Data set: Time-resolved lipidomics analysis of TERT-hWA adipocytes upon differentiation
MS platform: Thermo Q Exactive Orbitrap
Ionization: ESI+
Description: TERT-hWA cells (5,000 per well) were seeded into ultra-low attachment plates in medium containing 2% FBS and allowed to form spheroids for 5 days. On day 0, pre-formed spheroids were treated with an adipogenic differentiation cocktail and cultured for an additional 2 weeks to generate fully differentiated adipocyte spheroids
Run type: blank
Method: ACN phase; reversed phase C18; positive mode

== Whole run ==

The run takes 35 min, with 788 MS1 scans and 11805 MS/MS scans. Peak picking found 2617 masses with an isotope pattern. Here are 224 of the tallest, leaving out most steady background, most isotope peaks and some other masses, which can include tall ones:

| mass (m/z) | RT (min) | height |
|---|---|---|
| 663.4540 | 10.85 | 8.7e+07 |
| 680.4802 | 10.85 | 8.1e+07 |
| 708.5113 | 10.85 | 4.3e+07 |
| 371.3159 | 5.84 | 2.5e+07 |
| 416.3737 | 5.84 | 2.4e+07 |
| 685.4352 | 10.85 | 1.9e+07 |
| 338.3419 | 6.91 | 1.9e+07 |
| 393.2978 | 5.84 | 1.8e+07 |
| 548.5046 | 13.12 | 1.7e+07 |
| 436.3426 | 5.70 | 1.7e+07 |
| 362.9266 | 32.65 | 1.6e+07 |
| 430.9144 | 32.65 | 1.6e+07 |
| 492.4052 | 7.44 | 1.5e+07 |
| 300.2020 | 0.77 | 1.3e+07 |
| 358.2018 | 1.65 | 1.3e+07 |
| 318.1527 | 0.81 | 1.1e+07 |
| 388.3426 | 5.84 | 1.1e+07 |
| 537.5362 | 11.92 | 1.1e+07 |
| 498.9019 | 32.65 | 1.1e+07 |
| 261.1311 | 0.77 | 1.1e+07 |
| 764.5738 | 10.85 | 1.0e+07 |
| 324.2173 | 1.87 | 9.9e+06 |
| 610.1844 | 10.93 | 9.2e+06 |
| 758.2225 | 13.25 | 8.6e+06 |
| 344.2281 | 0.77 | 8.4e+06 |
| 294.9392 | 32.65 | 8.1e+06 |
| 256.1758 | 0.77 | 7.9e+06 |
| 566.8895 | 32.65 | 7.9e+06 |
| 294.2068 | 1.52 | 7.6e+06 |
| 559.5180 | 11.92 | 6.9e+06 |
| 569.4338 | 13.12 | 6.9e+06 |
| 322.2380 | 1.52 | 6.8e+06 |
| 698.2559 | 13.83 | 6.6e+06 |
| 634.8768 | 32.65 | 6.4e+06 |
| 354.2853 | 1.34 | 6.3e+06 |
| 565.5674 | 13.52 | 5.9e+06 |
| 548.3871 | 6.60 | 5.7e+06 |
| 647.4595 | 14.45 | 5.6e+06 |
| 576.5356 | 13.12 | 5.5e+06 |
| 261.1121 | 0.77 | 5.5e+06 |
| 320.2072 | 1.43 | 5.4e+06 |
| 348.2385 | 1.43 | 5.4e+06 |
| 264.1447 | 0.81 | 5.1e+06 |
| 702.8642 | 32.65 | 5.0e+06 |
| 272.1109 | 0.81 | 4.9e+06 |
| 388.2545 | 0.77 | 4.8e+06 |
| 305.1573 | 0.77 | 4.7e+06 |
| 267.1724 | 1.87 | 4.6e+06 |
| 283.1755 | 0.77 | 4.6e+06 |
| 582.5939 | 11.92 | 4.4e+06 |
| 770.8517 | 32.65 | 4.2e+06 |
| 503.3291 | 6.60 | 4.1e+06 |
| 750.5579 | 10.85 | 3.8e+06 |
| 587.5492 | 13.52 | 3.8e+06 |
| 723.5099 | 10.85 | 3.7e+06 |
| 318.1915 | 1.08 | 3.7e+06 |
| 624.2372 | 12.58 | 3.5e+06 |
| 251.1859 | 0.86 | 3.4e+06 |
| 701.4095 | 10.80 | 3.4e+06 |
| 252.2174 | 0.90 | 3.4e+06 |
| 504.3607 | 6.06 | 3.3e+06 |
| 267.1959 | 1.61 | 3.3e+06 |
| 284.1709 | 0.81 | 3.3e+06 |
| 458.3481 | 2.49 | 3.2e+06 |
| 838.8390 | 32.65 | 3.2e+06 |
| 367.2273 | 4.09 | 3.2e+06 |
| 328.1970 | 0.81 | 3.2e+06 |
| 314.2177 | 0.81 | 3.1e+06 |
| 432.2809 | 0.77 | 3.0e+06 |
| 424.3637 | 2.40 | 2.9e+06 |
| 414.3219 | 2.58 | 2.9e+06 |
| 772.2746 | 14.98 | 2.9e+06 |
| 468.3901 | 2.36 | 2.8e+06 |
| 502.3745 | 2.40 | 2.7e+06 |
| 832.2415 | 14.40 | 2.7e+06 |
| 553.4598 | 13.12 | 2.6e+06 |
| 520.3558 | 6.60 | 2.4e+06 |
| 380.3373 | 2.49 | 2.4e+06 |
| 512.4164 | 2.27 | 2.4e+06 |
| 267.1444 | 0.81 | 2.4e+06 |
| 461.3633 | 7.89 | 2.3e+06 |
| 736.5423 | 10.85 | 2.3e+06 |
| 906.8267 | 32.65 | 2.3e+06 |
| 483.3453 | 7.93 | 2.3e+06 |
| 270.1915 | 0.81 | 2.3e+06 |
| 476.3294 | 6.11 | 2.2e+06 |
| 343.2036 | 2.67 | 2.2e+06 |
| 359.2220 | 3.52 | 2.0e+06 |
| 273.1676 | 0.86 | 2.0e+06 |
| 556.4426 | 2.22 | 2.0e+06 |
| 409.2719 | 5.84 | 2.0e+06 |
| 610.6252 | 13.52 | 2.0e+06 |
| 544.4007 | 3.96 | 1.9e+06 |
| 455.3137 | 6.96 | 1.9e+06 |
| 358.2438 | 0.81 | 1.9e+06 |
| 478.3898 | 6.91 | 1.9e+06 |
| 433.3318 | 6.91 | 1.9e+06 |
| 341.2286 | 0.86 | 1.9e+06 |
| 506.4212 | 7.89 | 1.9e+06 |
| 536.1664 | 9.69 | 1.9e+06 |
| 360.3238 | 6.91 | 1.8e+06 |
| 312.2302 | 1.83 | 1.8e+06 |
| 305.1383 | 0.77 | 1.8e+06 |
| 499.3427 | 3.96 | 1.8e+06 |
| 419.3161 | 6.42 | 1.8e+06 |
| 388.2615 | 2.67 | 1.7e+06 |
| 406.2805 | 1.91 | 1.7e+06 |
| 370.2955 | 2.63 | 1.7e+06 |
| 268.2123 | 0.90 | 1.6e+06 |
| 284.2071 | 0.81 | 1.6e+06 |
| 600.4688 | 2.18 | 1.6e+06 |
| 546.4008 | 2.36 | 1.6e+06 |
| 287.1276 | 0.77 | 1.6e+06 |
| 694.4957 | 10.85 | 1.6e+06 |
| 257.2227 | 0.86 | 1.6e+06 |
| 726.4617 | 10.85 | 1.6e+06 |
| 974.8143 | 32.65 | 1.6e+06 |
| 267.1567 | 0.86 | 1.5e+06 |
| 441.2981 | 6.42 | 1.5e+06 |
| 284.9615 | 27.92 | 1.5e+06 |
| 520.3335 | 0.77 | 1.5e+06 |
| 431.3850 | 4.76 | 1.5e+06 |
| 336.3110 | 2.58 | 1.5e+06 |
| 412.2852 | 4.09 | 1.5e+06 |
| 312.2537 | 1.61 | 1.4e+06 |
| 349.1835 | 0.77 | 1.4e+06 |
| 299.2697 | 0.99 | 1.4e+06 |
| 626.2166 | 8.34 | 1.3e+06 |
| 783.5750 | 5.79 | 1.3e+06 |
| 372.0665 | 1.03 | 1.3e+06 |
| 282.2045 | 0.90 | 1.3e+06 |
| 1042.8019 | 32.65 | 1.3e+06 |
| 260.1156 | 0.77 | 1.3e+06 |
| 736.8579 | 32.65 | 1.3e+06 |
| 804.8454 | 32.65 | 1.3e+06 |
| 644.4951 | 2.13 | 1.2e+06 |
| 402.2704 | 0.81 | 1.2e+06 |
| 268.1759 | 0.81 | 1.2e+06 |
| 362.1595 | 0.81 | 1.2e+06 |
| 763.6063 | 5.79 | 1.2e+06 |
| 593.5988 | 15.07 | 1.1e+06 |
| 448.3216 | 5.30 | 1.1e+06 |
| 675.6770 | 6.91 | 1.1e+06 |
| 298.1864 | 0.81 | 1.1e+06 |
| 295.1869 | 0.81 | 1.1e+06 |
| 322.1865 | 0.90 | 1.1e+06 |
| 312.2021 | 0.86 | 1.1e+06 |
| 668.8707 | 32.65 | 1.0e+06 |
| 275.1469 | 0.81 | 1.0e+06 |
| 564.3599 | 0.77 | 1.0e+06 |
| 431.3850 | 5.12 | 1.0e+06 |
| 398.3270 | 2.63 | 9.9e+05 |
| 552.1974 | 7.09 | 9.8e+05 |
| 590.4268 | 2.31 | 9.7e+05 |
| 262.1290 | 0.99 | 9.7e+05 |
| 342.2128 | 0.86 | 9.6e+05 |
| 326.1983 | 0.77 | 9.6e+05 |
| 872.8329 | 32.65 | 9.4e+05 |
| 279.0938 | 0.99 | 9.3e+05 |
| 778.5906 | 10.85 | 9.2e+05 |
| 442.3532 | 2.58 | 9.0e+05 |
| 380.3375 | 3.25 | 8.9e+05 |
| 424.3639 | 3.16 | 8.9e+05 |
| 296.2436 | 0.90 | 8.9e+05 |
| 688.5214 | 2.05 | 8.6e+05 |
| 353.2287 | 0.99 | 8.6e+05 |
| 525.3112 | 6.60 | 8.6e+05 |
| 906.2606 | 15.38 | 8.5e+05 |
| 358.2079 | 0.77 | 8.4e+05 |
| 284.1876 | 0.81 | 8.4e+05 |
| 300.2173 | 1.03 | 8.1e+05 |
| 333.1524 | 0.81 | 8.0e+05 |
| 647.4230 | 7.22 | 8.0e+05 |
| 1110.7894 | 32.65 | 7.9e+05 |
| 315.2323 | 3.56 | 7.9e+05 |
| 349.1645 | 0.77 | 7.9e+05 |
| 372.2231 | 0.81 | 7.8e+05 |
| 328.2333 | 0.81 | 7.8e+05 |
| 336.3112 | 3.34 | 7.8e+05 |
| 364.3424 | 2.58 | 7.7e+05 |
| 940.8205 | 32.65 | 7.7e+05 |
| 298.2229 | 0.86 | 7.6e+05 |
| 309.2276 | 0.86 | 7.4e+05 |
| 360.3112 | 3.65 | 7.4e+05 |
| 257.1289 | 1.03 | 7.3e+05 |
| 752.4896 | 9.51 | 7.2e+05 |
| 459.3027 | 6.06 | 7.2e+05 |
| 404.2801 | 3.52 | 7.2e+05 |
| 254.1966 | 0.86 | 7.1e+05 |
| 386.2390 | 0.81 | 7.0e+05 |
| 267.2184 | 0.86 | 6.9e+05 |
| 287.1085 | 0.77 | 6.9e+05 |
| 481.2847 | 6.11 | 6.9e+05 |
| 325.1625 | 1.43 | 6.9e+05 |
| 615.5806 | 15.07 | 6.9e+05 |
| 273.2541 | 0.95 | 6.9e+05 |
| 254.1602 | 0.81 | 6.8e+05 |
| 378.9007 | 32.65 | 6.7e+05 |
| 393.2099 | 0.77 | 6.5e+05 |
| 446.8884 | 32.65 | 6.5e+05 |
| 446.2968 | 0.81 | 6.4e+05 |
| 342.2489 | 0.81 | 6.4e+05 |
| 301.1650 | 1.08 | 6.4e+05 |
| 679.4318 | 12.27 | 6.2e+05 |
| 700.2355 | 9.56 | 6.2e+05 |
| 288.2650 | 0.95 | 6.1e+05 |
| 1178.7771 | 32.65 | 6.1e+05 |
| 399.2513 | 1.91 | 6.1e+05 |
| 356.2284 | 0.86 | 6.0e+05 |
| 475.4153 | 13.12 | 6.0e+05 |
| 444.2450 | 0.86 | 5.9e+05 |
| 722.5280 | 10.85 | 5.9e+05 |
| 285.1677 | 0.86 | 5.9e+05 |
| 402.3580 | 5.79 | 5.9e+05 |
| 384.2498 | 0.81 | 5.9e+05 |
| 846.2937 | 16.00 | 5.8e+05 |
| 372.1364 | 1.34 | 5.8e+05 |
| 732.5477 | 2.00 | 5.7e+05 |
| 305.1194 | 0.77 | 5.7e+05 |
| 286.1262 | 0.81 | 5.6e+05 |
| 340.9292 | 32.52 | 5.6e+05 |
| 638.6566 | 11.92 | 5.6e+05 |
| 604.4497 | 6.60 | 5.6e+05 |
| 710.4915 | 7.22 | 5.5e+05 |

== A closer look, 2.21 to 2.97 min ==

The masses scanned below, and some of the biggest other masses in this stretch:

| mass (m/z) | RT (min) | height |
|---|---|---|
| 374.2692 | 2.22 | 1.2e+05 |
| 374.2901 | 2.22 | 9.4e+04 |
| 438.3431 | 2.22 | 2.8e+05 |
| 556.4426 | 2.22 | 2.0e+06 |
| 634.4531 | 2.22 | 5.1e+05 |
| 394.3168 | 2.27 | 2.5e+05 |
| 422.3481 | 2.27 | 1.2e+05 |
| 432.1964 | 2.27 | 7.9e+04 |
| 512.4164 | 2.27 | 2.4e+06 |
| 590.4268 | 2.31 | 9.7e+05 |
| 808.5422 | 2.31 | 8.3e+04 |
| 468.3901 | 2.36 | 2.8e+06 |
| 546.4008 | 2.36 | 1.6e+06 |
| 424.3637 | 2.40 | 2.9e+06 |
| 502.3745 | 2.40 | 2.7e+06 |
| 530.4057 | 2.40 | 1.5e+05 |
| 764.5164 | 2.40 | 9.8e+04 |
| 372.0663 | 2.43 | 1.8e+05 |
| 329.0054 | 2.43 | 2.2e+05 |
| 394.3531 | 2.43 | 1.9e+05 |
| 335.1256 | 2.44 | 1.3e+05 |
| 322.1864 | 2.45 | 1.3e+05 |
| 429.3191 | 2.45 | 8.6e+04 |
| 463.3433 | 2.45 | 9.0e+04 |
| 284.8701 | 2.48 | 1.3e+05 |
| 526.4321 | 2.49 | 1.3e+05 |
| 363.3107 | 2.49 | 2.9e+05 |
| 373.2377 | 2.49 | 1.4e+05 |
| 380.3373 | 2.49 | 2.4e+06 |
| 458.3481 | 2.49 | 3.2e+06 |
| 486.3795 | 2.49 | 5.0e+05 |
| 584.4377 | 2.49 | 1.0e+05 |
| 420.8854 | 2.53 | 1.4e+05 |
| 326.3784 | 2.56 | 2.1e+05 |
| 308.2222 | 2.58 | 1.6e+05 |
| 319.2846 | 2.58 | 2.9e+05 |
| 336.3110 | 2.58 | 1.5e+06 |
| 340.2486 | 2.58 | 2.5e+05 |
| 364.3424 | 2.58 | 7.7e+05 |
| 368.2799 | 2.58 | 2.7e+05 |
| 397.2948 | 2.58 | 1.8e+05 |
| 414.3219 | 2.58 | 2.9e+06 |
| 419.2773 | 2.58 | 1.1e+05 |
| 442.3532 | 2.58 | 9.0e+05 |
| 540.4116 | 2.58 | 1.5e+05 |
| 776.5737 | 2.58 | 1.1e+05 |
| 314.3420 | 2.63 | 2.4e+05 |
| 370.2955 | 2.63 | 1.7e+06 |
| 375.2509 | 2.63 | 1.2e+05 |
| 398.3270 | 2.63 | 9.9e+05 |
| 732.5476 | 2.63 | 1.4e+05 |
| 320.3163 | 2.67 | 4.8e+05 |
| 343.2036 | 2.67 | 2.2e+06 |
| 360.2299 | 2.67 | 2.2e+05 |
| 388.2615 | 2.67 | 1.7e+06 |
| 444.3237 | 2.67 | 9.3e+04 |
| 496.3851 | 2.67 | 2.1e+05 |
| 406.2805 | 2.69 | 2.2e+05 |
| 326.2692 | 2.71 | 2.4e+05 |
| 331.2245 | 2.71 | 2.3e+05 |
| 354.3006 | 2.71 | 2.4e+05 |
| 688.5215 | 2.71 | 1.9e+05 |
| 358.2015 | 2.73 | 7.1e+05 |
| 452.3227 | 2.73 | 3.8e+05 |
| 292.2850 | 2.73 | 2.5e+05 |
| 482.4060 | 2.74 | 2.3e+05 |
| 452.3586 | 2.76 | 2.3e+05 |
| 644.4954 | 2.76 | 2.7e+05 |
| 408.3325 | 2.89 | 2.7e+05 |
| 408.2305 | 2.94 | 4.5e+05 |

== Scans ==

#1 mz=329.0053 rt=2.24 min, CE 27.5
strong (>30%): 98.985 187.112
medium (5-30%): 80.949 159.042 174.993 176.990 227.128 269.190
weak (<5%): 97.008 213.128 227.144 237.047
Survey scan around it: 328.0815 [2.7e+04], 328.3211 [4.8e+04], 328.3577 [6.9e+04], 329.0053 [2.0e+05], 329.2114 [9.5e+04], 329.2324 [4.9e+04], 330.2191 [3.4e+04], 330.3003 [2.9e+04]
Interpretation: Tentative composition C9H19Cl3O4P+. The selected precursor is its M+2 isotope peak. The spectrum may be mixed.

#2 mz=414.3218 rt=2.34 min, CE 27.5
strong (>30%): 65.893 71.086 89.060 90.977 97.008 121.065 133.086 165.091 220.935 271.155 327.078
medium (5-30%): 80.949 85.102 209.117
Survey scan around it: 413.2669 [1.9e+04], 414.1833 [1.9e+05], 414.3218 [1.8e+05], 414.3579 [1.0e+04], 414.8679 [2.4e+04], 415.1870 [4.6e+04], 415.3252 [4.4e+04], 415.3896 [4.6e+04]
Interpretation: Likely formula C23H40O5 ([M+NH4]+, ion C23H44NO5+).
Peak formulas, by exact mass:
  71.086 C5H11+
  85.102 C6H13+
  121.065 C8H9O+
  165.091 C10H13O2+
  209.117 C12H17O3+
  271.155 C14H23O5+

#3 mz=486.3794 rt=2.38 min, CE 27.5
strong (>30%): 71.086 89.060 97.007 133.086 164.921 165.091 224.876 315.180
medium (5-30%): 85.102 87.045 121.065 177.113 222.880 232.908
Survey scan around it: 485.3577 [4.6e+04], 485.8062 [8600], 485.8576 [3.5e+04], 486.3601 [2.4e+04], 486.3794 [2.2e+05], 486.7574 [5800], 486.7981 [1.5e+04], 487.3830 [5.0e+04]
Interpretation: Tentative composition C27H52NO6+.
Peak formulas, by exact mass:
  71.086 C5H11+
  85.102 C6H13+
  87.045 C4H7O2+
  121.065 C8H9O+
  165.091 C10H13O2+
  315.180 C16H27O6+

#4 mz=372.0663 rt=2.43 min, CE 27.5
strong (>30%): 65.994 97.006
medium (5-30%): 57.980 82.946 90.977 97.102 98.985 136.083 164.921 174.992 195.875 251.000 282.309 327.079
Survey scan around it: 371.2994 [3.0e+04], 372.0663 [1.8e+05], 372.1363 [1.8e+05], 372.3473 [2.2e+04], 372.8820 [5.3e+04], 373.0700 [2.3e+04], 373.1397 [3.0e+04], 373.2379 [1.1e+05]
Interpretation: Likely inorganic or metal-containing ion. A better scan would help confirm this. The spectrum may be mixed.

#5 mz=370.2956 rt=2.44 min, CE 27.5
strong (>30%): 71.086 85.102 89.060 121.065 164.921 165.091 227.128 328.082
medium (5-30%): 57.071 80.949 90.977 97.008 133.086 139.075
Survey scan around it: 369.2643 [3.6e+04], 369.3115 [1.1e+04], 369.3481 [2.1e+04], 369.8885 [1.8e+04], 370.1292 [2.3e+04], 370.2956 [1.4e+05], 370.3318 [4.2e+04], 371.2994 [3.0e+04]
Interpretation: Likely formula C21H36O4 ([M+NH4]+, ion C21H40NO4+).
Peak formulas, by exact mass:
  57.071 C4H9+
  71.086 C5H11+
  85.102 C6H13+
  121.065 C8H9O+
  139.075 C8H11O2+
  165.091 C10H13O2+
  227.128 C12H19O4+

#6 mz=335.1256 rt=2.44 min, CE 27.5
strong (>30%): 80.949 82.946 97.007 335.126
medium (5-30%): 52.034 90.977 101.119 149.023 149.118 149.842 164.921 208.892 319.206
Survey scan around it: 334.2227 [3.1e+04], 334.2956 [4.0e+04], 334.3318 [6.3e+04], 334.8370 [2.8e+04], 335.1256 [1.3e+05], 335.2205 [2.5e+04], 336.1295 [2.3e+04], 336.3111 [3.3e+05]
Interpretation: Ion formula C19H20NaO4+; adduct and structure open. Another ion of the same compound would help confirm this. Much of the strong signal is not assigned to this ion.

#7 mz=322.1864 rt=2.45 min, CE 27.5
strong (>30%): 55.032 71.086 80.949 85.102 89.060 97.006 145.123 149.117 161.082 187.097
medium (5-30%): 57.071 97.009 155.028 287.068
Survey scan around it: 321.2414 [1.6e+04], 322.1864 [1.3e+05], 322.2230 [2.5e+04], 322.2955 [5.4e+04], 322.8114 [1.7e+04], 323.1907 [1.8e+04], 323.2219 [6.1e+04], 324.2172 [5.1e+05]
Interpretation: Tentative composition C14H28NO7+. The call may need more than this one scan.
Peak formulas, by exact mass:
  57.071 C4H9+
  71.086 C5H11+
  85.102 C6H13+
  89.060 C4H9O2+
  145.123 C8H17O2+
  149.117 C7H17O3+
  161.082 C7H13O4+
  187.097 C9H15O4+

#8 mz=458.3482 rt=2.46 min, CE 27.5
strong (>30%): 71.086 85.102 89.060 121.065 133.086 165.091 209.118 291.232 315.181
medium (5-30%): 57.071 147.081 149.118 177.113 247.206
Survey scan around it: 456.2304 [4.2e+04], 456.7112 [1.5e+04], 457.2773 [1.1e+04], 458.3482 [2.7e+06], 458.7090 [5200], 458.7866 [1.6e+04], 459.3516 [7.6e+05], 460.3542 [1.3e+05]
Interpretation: Likely formula C25H44O6 ([M+NH4]+, ion C25H48NO6+).
Ranked candidates for C25H44O6 [M+NH4]+:
  CCCCCCC(C)(C)c1ccc(OCCOCCOCCOCCOCCO)cc1 28%
  CCCCCCCCCc1ccc(OCCOCCOCCOCCOCCO)cc1 14%
  something else 58%
Peak formulas, by exact mass:
  57.071 C4H9+
  71.086 C5H11+
  85.102 C6H13+
  121.065 C8H9O+
  147.081 C10H11O+
  149.118 C7H17O3+
  165.091 C10H13O2+
  209.118 C12H17O3+
  247.206 C17H27O+
  315.181 C16H27O6+

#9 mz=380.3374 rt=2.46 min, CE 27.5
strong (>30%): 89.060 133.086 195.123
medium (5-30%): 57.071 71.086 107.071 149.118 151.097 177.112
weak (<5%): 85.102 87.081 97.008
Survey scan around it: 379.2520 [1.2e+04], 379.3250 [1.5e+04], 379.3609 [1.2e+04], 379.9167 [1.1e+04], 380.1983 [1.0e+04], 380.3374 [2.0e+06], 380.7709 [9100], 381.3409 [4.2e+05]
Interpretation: Tentatively 3,6,9,12-Tetraoxatetracosan-1-ol, CCCCCCCCCCCCOCCOCCOCCOCCO or a related isomer (C20H42O5, [M+NH4]+).
Peak formulas, by exact mass:
  57.071 C4H9+
  71.086 C5H11+
  107.071 C4H11O3+
  149.118 C7H17O3+
  151.097 C6H15O4+
  195.123 C8H19O5+

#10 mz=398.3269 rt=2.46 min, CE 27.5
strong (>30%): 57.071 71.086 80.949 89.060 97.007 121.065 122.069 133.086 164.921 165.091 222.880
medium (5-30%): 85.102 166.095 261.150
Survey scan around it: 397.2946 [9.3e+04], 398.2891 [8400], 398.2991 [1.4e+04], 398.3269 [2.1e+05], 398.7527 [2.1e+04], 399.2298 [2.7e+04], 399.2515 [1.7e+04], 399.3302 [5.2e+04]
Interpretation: Likely formula C23H40O4 ([M+NH4]+, ion C23H44NO4+). Much of the strong signal is not assigned to this ion.

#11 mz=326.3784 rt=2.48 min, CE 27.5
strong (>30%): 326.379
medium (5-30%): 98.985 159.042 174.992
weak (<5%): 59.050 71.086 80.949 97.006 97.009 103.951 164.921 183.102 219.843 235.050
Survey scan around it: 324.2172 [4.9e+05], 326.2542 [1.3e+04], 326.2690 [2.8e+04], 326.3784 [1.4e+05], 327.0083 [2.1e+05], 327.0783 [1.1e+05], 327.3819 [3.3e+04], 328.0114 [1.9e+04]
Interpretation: Tentative composition C22H48N+. The call may need more than this one scan.

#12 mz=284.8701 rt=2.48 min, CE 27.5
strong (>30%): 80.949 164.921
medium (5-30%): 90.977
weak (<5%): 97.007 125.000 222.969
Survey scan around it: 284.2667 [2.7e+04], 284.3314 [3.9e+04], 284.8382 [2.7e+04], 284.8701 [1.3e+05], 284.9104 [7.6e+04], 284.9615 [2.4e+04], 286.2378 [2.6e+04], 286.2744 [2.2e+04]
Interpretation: Likely inorganic or metal-containing ion. The spectrum may be mixed.

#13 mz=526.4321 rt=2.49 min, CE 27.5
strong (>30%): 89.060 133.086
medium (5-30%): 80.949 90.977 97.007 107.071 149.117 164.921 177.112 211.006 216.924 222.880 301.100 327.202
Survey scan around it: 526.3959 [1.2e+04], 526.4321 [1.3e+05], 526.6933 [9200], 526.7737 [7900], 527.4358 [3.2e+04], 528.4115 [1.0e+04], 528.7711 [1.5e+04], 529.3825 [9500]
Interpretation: Likely formula C27H56O8 ([M+NH4]+, ion C27H60NO8+). Class: Organooxygen compounds. A better scan would help confirm this.
Ranked candidates for C27H56O8 [M+NH4]+:
  CCCCCCCCCCCCCOCCOCCOCCOCCOCCOCCOCCO 32%
  CC(C)CCCCCCCCCCOCCOCCOCCOCCOCCOCCOCCO 5%
  something else 63%
Peak formulas, by exact mass:
  107.071 C4H11O3+
  149.117 C7H17O3+
  327.202 C14H31O8+

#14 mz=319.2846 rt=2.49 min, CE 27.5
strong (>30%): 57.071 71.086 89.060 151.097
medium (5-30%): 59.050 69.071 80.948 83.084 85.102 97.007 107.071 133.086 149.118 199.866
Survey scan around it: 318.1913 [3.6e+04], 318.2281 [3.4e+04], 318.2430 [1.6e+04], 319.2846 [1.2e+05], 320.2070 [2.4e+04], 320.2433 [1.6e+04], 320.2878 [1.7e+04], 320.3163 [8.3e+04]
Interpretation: Likely formula C18H38O4 ([M+H]+, ion C18H39O4+). Class: Organooxygen compounds.
Peak formulas, by exact mass:
  57.071 C4H9+
  59.050 C3H7O+
  69.071 C5H9+
  71.086 C5H11+
  85.102 C6H13+
  107.071 C4H11O3+
  149.118 C7H17O3+
  151.097 C6H15O4+

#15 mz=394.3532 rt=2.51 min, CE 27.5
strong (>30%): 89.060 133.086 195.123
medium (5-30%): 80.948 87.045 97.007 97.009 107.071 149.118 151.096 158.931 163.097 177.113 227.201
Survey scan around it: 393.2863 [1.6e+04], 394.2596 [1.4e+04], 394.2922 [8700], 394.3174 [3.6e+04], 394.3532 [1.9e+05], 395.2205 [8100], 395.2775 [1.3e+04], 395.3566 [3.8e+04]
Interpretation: Likely formula C21H44O5 ([M+NH4]+, ion C21H48NO5+).
Ranked candidates for C21H44O5 [M+NH4]+:
  2-[2-[2-(2-tridecoxyethoxy)ethoxy]ethoxy]ethanol, CCCCCCCCCCCCCOCCOCCOCCOCCO 23%
  CCCCCCCCCCCC(C)OCCOCCOCCOCCO (in silico) 4%
  something else 73%
Peak formulas, by exact mass:
  87.045 C4H7O2+
  107.071 C4H11O3+
  149.118 C7H17O3+
  151.096 C6H15O4+
  163.097 C7H15O4+
  195.123 C8H19O5+

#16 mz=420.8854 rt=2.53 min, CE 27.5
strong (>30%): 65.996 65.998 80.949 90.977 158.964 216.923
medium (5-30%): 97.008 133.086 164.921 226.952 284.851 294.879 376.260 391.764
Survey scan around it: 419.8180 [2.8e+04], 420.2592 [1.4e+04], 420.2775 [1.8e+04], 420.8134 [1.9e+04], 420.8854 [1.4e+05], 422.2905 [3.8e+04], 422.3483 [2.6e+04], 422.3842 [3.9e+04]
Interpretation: Likely inorganic or metal-containing ion.

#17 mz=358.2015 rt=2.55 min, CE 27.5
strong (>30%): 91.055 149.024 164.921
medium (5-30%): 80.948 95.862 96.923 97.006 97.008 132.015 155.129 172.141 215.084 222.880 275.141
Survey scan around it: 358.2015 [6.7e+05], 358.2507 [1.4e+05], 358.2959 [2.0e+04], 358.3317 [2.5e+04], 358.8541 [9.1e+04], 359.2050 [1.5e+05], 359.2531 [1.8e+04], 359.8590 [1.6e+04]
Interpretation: Tentative composition C21H28NO4+. A better scan would help confirm this.

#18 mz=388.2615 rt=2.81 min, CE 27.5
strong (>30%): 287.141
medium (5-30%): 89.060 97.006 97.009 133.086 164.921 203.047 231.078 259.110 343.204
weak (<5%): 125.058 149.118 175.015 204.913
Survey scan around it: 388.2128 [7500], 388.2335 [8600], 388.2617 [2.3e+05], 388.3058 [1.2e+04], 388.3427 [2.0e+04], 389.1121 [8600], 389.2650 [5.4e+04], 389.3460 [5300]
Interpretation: Likely formula C20H35O4P ([M+NH4]+, ion C20H39NO4P+).
Peak formulas, by exact mass:
  97.006 CH6O3P+
  203.047 C8H12O4P+
  231.078 C10H16O4P+
  259.110 C12H20O4P+
  287.141 C14H24O4P+
  343.204 C18H32O4P+ (loss of C2H7N)

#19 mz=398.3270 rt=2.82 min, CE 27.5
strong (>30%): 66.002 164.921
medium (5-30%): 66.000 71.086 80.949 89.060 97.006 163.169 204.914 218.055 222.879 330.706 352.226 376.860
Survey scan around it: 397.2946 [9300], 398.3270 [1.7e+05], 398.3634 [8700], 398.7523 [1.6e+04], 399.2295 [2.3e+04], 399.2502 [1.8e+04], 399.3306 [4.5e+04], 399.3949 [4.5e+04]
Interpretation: Tentative composition C23H44NO4+. A better scan would help confirm this. Much of the strong signal is not assigned to this ion.

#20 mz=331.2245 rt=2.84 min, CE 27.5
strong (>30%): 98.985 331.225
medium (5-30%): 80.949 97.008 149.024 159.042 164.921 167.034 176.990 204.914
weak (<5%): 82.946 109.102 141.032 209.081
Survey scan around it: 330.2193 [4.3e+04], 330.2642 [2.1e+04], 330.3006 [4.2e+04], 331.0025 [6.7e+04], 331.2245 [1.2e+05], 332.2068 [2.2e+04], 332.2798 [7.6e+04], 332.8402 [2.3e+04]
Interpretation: Likely formula C19H32O3 ([M+Na]+, ion C19H32NaO3+). Another ion of the same compound would help confirm this.
Peak formulas, by exact mass:
  109.102 C8H13+
  159.042 C8H8NaO2+
  331.225 precursor

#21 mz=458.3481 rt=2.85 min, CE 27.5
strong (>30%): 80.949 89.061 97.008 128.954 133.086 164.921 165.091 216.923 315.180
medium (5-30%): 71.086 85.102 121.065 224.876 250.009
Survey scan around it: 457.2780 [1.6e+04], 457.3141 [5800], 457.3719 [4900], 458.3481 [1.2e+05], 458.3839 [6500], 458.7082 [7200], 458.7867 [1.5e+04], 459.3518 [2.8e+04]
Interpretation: Tentative composition C25H48NO6+. Much of the strong signal is not assigned to this ion.

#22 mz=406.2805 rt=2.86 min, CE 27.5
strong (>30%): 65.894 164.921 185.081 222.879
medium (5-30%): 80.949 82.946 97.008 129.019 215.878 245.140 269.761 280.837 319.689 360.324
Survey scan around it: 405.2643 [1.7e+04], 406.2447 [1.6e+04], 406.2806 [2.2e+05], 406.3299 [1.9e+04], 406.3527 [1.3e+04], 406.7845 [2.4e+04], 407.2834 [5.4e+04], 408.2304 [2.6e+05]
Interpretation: Tentative composition C20H40NO7+. Much of the strong signal is not assigned to this ion.

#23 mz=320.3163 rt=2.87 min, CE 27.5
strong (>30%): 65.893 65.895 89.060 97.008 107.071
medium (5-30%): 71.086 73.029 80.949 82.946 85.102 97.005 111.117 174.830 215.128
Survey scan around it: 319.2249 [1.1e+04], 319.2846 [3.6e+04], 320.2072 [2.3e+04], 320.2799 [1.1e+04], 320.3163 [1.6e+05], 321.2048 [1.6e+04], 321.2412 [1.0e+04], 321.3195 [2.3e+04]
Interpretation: Tentative composition C18H42NO3+. A better scan would help confirm this. Much of the strong signal is not assigned to this ion.

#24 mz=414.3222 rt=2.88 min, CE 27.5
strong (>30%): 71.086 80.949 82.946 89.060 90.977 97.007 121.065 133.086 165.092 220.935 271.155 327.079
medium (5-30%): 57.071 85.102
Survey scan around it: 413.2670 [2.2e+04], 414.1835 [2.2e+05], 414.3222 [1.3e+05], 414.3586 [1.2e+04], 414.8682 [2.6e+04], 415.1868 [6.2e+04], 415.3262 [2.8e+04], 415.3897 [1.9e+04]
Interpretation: Likely formula C23H40O5 ([M+NH4]+, ion C23H44NO5+). Much of the strong signal is not assigned to this ion. The spectrum may be mixed.

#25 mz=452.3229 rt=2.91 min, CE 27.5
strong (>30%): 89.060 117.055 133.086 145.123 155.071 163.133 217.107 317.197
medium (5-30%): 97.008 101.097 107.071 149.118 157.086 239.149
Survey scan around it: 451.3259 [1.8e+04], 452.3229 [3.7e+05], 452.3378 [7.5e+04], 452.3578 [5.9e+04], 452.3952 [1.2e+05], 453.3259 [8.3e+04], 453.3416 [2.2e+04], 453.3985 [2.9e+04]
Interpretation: [M+NH4]+ of C22H42O8, probably Bis[2-(2-butoxyethoxy)ethyl] hexandioate, CCCCOCCOCCOC(=O)CCCCC(=O)OCCOCCOCCCC.
Ranked candidates for C22H42O8 [M+NH4]+:
  Bis[2-(2-butoxyethoxy)ethyl] hexandioate, CCCCOCCOCCOC(=O)CCCCC(=O)OCCOCCOCCCC 71%
  something else 29%
Peak formulas, by exact mass:
  89.060 C4H9O2+
  101.097 C6H13O+ (*CCOCCCC)
  107.071 C4H11O3+
  117.055 C5H9O3+
  133.086 C6H13O3+
  145.123 C8H17O2+ (*CCOCCOCCCC)
  149.118 C7H17O3+
  155.071 C8H11O3+
  157.086 C8H13O3+
  163.133 C8H19O3+ (*OCCOCCOCCCC)
  217.107 C10H17O5+
  239.149 C10H23O6+

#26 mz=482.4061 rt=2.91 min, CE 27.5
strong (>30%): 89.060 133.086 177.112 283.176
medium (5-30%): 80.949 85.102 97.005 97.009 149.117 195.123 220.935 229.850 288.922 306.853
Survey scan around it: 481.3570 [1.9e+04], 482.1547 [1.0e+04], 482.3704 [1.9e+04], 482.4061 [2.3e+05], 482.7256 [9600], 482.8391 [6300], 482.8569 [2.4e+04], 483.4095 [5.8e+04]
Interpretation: Likely formula C25H52O7 ([M+NH4]+, ion C25H56NO7+).
Ranked candidates for C25H52O7 [M+NH4]+:
  CCCCCCCCCCCCCOCCOCCOCCOCCOCCOCCO 27%
  CCCCCCCCCCCC(C)OCCOCCOCCOCCOCCOCCO (in silico) 8%
  something else 65%
Peak formulas, by exact mass:
  85.102 C6H13+
  149.117 C7H17O3+
  195.123 C8H19O5+
  283.176 C12H27O7+

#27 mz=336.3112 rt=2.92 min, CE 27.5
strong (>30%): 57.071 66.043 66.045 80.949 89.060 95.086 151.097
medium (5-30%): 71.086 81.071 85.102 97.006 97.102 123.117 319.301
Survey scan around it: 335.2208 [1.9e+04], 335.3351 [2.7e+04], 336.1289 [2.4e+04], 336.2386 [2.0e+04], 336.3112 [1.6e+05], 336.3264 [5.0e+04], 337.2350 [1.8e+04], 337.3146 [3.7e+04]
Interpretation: This mass peaks at the same time as that of scan 14, and the two masses fit one molecule, C18H38O4, as [M+H]+ there and [M+NH4]+ here. Tentatively Triethylene Glycol Monododecyl Ether, CCCCCCCCCCCCOCCOCCOCCO or a related isomer (C18H38O4, [M+NH4]+). A better scan would help confirm this.
Ranked candidates for C18H38O4 [M+NH4]+:
  Triethylene Glycol Monododecyl Ether, CCCCCCCCCCCCOCCOCCOCCO 37%
  something else 63%
Peak formulas, by exact mass:
  57.071 C4H9+
  71.086 C5H11+
  81.071 C6H9+
  85.102 C6H13+
  95.086 C7H11+
  97.102 C7H13+
  123.117 C9H15+
  151.097 C6H15O4+

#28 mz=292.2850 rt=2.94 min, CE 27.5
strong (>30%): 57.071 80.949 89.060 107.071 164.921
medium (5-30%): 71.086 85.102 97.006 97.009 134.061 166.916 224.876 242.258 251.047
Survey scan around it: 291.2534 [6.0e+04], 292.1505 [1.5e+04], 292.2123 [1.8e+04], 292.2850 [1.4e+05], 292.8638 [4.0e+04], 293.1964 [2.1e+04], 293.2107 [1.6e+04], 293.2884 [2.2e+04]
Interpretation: Likely formula C16H34O3 ([M+NH4]+, ion C16H38NO3+). Much of the strong signal is not assigned to this ion.

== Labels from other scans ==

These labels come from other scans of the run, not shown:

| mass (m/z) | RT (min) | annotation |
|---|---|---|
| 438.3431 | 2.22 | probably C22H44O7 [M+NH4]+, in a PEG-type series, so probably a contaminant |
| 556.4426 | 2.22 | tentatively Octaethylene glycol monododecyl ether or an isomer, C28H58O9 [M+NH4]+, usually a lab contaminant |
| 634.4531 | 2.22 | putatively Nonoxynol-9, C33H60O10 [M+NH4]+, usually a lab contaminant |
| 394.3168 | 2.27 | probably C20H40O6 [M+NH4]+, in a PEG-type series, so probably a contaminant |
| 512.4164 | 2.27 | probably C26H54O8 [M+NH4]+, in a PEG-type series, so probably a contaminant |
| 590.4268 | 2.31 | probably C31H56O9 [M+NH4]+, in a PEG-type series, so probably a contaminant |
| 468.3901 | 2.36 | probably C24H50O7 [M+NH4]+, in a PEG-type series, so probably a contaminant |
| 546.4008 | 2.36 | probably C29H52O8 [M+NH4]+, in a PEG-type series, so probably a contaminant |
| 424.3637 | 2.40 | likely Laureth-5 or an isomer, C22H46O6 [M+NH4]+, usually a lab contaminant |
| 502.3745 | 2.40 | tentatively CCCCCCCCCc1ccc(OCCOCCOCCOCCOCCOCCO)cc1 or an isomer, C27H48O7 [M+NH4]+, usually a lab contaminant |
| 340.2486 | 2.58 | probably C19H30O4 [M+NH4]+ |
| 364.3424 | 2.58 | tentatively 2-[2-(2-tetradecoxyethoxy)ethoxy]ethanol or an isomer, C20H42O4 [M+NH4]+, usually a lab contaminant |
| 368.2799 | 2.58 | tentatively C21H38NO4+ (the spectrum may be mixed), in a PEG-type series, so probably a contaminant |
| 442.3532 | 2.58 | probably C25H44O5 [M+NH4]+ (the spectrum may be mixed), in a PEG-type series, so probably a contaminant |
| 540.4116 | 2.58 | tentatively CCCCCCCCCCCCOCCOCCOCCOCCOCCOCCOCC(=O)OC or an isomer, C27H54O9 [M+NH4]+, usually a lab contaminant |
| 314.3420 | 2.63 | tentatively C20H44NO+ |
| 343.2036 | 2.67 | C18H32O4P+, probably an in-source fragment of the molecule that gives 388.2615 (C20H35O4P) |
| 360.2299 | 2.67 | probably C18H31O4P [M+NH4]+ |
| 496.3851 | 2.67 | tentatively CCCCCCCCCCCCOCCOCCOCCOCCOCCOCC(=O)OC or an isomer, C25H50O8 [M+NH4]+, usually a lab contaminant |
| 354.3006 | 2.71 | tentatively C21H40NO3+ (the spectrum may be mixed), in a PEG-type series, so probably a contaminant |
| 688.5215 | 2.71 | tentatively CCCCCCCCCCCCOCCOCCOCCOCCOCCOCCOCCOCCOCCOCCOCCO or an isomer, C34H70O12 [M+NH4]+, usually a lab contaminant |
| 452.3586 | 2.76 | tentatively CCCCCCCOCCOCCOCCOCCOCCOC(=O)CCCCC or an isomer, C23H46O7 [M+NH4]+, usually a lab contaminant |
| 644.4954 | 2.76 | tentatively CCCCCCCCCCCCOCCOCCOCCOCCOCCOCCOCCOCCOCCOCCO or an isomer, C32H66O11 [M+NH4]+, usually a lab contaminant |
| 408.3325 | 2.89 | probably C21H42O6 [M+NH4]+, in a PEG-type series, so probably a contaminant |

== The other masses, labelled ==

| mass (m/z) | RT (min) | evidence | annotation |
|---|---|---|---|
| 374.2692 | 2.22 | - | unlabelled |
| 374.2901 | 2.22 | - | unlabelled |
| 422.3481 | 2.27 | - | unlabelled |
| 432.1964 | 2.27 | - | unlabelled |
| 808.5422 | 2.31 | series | likely an ethoxylated polymer, in a series 44.026 Da apart in neutral mass |
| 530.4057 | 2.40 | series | likely an ethoxylated polymer, in a series 44.026 Da apart in neutral mass |
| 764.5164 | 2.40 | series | likely an ethoxylated polymer, in a series 44.026 Da apart in neutral mass |
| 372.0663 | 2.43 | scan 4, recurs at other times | probably an inorganic or metal-containing ion (perhaps background, or a peak's tail) |
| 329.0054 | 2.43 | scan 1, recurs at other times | perhaps an isotope peak of C9H19Cl3O4P+ (perhaps background, or a peak's tail) |
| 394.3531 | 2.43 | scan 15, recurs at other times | probably C21H44O5 [M+NH4]+ (perhaps background, or a peak's tail) |
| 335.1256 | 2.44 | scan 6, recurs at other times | probably C19H20NaO4+ (the spectrum may be mixed) (perhaps background, or a peak's tail) |
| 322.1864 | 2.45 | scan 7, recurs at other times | tentatively C14H28NO7+ (perhaps background, or a peak's tail) |
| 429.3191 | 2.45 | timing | probably [M+Na]+ of the molecule that gives 424.3637 (likely Laureth-5 or an isomer), usually a lab contaminant |
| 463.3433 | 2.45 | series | likely an ethoxylated polymer, in a series 44.026 Da apart in neutral mass |
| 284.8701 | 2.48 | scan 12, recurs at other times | probably an inorganic or metal-containing ion (perhaps background, or a peak's tail) |
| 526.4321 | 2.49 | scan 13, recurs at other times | probably C27H56O8 [M+NH4]+ (perhaps background, or a peak's tail) |
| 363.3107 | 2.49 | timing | probably [M+H]+ of the molecule that gives 380.3373 (tentatively 3,6,9,12-Tetraoxatetracosan-1-ol or an isomer), usually a lab contaminant |
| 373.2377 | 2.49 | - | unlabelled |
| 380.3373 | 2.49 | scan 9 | tentatively 3,6,9,12-Tetraoxatetracosan-1-ol or an isomer, C20H42O5 [M+NH4]+, usually a lab contaminant |
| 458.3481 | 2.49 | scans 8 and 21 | probably C25H44O6 [M+NH4]+, in a PEG-type series, so probably a contaminant |
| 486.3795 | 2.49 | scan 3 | tentatively C27H52NO6+, in a PEG-type series, so probably a contaminant |
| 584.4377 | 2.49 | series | likely an ethoxylated polymer, in a series 44.026 Da apart in neutral mass |
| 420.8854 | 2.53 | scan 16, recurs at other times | probably an inorganic or metal-containing ion (perhaps background, or a peak's tail) |
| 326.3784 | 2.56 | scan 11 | tentatively C22H48N+ |
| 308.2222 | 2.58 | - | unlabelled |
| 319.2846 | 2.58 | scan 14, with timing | probably [M+H]+ of the molecule that gives 336.3110 (tentatively Triethylene Glycol Monododecyl Ether or an isomer), usually a lab contaminant |
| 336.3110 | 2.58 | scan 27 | tentatively Triethylene Glycol Monododecyl Ether or an isomer, C18H38O4 [M+NH4]+, usually a lab contaminant |
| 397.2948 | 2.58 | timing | probably [M+H]+ of the molecule that gives 414.3219 (C23H40O5), in a PEG-type series, so probably a contaminant |
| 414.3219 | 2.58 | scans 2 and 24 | probably C23H40O5 [M+NH4]+, in a PEG-type series, so probably a contaminant |
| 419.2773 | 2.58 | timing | probably [M+Na]+ of the molecule that gives 414.3219 (C23H40O5), in a PEG-type series, so probably a contaminant |
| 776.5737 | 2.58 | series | likely an ethoxylated polymer, in a series 44.026 Da apart in neutral mass |
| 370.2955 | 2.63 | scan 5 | probably C21H36O4 [M+NH4]+, in a PEG-type series, so probably a contaminant |
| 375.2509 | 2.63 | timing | probably [M+Na]+ of the molecule that gives 370.2955 (C21H36O4), in a PEG-type series, so probably a contaminant |
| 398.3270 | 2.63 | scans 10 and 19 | probably C23H40O4 [M+NH4]+ (the spectrum may be mixed), in a PEG-type series, so probably a contaminant |
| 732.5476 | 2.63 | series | likely an ethoxylated polymer, in a series 44.026 Da apart in neutral mass |
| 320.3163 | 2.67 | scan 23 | tentatively C18H42NO3+ (the spectrum may be mixed) |
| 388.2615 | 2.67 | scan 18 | probably C20H35O4P [M+NH4]+ |
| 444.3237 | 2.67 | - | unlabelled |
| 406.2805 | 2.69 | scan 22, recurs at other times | tentatively C20H40NO7+ (the spectrum may be mixed) (perhaps background, or a peak's tail) |
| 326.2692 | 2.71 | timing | probably [M+NH4]+ of the molecule that gives 331.2245 (C19H32O3), in a PEG-type series, so probably a contaminant |
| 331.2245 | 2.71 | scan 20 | probably C19H32O3 [M+Na]+, in a PEG-type series, so probably a contaminant |
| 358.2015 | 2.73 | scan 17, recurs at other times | tentatively C21H28NO4+ (perhaps background, or a peak's tail) |
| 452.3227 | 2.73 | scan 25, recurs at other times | likely Bis[2-(2-butoxyethoxy)ethyl] hexandioate, C22H42O8 [M+NH4]+, usually a lab contaminant (perhaps background, or a peak's tail) |
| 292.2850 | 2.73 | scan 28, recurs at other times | probably C16H34O3 [M+NH4]+ (the spectrum may be mixed) (perhaps background, or a peak's tail) |
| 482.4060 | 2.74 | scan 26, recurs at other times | probably C25H52O7 [M+NH4]+ (perhaps background, or a peak's tail) |
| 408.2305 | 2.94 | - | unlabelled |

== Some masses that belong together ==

- At 2.40 min, 2 masses probably come from one molecule, likely Laureth-5 or an isomer (C22H46O6), usually a lab contaminant: 424.3637 [M+NH4]+ and 429.3191 [M+Na]+.
- At 2.49 min, 2 masses probably come from one molecule, tentatively 3,6,9,12-Tetraoxatetracosan-1-ol or an isomer (C20H42O5), usually a lab contaminant: 380.3373 [M+NH4]+ and 363.3107 [M+H]+.
- At 2.58 min, 2 masses probably come from one molecule, tentatively Triethylene Glycol Monododecyl Ether or an isomer (C18H38O4), usually a lab contaminant: 336.3110 [M+NH4]+ and 319.2846 [M+H]+.
- At 2.58 min, 3 masses probably come from one molecule, C23H40O5, in a PEG-type series, so probably a contaminant: 414.3219 [M+NH4]+, 397.2948 [M+H]+ and 419.2773 [M+Na]+.
- At 2.63 min, 2 masses probably come from one molecule, C21H36O4, in a PEG-type series, so probably a contaminant: 370.2955 [M+NH4]+ and 375.2509 [M+Na]+.
- At 2.67 min, 2 masses probably come from one molecule, C20H35O4P: 388.2615 [M+NH4]+ and 343.2036 fragment.
- At 2.71 min, 2 masses probably come from one molecule, C19H32O3, in a PEG-type series, so probably a contaminant: 331.2245 [M+Na]+ and 326.2692 [M+NH4]+.